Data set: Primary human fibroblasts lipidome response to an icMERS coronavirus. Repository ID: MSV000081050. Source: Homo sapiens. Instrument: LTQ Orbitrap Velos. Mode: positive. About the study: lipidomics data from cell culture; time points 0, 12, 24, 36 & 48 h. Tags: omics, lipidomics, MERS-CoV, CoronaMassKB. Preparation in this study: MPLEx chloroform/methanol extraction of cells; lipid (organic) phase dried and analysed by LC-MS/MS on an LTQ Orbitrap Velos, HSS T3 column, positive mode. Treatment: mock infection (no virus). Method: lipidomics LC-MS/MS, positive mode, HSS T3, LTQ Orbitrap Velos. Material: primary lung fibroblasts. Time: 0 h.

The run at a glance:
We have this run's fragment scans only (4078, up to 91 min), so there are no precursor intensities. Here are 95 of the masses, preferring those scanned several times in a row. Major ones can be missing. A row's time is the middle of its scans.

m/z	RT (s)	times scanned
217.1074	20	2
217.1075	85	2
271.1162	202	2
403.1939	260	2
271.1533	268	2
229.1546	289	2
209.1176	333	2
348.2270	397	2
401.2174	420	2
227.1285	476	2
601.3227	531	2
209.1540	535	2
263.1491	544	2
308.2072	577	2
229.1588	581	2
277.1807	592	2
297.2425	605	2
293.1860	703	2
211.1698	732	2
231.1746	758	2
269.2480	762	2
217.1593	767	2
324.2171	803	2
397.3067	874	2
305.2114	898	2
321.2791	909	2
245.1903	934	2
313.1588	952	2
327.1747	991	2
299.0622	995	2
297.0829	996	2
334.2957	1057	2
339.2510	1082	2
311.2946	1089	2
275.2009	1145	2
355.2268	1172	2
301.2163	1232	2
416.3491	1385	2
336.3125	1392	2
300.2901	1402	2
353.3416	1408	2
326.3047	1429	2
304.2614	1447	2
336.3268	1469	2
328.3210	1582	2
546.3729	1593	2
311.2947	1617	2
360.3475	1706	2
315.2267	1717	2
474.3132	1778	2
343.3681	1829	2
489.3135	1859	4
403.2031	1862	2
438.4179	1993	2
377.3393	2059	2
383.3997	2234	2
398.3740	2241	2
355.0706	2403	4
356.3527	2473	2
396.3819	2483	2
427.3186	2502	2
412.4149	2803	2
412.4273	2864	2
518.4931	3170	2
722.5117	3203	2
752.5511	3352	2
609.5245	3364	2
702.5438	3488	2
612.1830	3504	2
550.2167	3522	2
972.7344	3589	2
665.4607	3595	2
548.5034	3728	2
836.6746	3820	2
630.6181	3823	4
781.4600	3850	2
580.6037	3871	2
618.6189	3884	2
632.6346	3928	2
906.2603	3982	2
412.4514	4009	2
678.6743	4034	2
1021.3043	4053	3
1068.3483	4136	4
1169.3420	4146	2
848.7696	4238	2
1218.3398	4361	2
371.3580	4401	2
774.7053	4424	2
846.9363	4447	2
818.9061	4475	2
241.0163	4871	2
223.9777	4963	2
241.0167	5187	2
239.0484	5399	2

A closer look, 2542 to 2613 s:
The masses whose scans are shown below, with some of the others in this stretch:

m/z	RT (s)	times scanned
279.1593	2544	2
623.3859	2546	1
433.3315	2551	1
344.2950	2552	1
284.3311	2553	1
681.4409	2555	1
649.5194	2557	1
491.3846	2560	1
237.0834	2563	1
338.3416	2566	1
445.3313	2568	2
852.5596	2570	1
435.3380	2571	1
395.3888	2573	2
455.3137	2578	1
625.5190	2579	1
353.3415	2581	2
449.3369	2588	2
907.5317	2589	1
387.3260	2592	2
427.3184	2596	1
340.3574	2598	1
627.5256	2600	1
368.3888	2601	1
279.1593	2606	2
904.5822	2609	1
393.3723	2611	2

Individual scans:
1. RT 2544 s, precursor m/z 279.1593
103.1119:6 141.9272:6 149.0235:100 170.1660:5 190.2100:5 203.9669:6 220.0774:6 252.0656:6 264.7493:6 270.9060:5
Likely formula C16H22O4 ([M+H]+, ion C16H23O4+). Confidence 0.92. Class: Benzene and substituted derivatives.
Peaks:
m/z 149.0235 C8H5O3+
m/z 103.1119 C6H15O+

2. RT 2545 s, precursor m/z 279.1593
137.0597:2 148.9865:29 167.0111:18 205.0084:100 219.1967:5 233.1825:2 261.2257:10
Composition C16H23O4+; not identified further. A better scan would help confirm this. Some main peaks are unassigned, so the spectrum may be mixed.

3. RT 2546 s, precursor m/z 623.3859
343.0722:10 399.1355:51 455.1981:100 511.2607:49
Candidate ion formulas, none certain: C38H56O5P+, score 0.40.

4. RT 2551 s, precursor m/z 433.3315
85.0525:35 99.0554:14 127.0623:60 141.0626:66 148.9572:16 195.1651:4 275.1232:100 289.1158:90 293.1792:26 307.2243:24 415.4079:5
Best ion formula, uncertain: C27H45O4+. A better scan would help confirm this. Some main peaks are unassigned, so the spectrum may be mixed.

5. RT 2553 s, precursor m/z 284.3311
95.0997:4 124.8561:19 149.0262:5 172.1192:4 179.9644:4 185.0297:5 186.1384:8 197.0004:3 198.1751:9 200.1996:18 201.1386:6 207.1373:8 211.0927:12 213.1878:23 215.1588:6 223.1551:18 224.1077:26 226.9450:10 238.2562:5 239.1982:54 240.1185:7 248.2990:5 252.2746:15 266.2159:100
Best ion formula, uncertain: C19H42N+. Some main peaks are unassigned, so the spectrum may be mixed.

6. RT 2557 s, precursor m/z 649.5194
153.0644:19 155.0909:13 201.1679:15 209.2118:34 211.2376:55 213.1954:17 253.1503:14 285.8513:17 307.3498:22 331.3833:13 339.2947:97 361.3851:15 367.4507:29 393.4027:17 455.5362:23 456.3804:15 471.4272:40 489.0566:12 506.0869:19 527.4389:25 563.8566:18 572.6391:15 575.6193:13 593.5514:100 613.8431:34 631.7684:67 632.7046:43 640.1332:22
Best ion formula, uncertain: C43H69O4+. Some main peaks are unassigned, so the spectrum may be mixed.

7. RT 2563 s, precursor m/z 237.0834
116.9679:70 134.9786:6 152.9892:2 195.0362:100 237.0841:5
Likely inorganic or metal-containing ion. Confidence 0.93.

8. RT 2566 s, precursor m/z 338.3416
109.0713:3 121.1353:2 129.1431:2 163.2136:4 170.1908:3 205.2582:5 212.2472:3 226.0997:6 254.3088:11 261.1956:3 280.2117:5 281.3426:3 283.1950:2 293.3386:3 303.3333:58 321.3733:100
Best ion formula, uncertain: C22H44NO+. A better scan would help confirm this. Some main peaks are unassigned, so the spectrum may be mixed.

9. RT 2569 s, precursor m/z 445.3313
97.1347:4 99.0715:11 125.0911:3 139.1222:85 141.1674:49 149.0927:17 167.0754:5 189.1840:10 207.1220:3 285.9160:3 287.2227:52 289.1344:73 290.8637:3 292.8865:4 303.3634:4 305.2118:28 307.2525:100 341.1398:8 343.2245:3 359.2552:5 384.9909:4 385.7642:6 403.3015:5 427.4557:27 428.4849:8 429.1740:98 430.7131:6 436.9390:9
Best ion formula, uncertain: C28H45O4+. A better scan would help confirm this. Some main peaks are unassigned, so the spectrum may be mixed.

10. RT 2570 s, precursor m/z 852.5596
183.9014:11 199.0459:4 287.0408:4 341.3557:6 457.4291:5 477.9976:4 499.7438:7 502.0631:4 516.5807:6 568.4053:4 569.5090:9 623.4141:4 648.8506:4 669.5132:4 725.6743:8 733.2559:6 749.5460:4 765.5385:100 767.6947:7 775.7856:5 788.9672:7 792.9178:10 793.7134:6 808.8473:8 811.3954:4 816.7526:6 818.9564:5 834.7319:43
Best ion formula, uncertain: C43H83NO13P+. Another ion of the same compound would help confirm this.

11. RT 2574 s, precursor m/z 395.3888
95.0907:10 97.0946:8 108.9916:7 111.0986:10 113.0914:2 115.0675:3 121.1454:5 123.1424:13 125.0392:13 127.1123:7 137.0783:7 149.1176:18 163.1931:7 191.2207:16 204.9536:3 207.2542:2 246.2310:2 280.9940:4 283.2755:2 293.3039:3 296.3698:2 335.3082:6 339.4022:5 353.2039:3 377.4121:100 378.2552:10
Composition C26H51O2+; not identified further. A better scan would help confirm this. Some main peaks are unassigned, so the spectrum may be mixed.

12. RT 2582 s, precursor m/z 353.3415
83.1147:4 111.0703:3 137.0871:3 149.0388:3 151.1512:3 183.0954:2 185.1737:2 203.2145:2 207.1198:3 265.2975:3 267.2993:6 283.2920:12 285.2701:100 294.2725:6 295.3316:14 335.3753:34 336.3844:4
Composition C23H45O2+; not identified further. A better scan would help confirm this. Some main peaks are unassigned, so the spectrum may be mixed.

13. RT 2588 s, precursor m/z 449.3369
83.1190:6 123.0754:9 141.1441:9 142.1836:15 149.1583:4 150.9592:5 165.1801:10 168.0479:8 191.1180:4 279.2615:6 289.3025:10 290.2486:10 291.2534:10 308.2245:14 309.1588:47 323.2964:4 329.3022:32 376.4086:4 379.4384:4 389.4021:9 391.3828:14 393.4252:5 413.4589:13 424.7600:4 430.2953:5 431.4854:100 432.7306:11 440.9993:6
Best ion formula, uncertain: C26H45N2O4+. A better scan would help confirm this. Some main peaks are unassigned, so the spectrum may be mixed.

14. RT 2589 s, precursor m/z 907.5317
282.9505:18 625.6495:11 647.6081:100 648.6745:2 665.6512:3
Likely formula C47H81O13P ([M+Na]+, ion C47H81NaO13P+). Confidence 0.91. Class: Glycerophospholipids. A better scan would help confirm this.

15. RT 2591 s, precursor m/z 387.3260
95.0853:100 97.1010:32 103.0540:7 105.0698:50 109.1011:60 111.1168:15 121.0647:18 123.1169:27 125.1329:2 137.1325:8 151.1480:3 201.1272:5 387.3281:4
Composition C26H43O2+; not identified further. Confidence 0.99.
Peaks:
m/z 387.3281 C26H43O2+ (precursor)
m/z 201.1272 C14H17O+
m/z 137.1325 C10H17+
m/z 123.1169 C9H15+
m/z 121.0647 C8H9O+
m/z 111.1168 C8H15+
m/z 109.1011 C8H13+
m/z 105.0698 C8H9+
m/z 103.0540 C8H7+
m/z 97.1010 C7H13+
m/z 95.0853 C7H11+
Structure candidates for C26H42O2 [M+H]+, most likely first:
2-phenylethenyl octadecanoate, CCCCCCCCCCCCCCCCCC(=O)OC=Cc1ccccc1, p=0.30
1-Phenyl-1,3-eicosanedione, CCCCCCCCCCCCCCCCCC(=O)CC(=O)c1ccccc1, p=0.13
(4-ethenylphenyl) octadecanoate, C=Cc1ccc(OC(=O)CCCCCCCCCCCCCCCCC)cc1, p=0.07
other, p=0.50

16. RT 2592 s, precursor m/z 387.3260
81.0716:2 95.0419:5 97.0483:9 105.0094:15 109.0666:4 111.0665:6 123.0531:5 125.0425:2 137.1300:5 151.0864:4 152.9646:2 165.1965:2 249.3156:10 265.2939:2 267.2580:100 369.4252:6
Composition C26H43O2+; not identified further. A better scan would help confirm this. Some main peaks are unassigned, so the spectrum may be mixed.

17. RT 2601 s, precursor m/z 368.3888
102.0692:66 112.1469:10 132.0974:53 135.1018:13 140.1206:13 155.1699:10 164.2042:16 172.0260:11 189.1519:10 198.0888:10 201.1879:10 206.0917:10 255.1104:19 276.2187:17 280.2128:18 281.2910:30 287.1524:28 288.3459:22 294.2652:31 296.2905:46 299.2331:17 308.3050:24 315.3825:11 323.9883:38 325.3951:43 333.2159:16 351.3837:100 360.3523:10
Best ion formula, uncertain: C24H50NO+. A better scan would help confirm this.

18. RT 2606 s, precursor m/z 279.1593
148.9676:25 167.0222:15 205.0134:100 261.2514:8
Composition C16H23O4+; not identified further. A better scan would help confirm this. Some main peaks are unassigned, so the spectrum may be mixed.

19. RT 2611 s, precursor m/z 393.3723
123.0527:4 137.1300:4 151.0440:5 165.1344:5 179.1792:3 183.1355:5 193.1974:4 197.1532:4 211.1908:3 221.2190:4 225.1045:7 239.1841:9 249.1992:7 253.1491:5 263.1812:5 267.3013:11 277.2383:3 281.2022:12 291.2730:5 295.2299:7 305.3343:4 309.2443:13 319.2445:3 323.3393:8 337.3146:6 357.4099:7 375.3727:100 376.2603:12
Best ion formula, uncertain: C26H49O2+. A better scan would help confirm this. Some main peaks are unassigned, so the spectrum may be mixed.

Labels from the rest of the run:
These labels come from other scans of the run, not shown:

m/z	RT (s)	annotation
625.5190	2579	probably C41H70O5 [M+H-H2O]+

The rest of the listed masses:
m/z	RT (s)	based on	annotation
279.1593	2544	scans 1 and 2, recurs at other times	probably C16H22O4 [M+H]+ (perhaps background, or a peak's tail)
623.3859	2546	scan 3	no label
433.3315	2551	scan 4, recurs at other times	tentatively C27H45O4+ (the spectrum may be mixed) (perhaps background, or a peak's tail)
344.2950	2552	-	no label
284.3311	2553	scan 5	tentatively C19H42N+ (the spectrum may be mixed)
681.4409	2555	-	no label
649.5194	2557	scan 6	tentatively C43H69O4+ (the spectrum may be mixed)
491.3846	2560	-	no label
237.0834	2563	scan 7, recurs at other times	probably an inorganic or metal-containing ion (perhaps background, or a peak's tail)
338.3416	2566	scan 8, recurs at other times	tentatively C22H44NO+ (the spectrum may be mixed) (perhaps background, or a peak's tail)
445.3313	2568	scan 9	tentatively C28H45O4+ (the spectrum may be mixed)
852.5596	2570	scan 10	tentatively C43H83NO13P+
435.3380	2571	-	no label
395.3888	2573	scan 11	probably C26H51O2+ (the spectrum may be mixed)
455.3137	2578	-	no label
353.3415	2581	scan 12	probably C23H45O2+ (the spectrum may be mixed)
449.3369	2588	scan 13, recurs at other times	tentatively C26H45N2O4+ (the spectrum may be mixed) (perhaps background, or a peak's tail)
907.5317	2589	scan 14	probably C47H81O13P [M+Na]+
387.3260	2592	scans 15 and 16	C26H43O2+
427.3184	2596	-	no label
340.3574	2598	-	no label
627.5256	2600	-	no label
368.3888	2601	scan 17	tentatively C24H50NO+
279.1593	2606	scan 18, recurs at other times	probably C16H23O4+ (the spectrum may be mixed) (perhaps background, or a peak's tail)
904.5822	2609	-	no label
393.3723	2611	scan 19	tentatively C26H49O2+ (the spectrum may be mixed)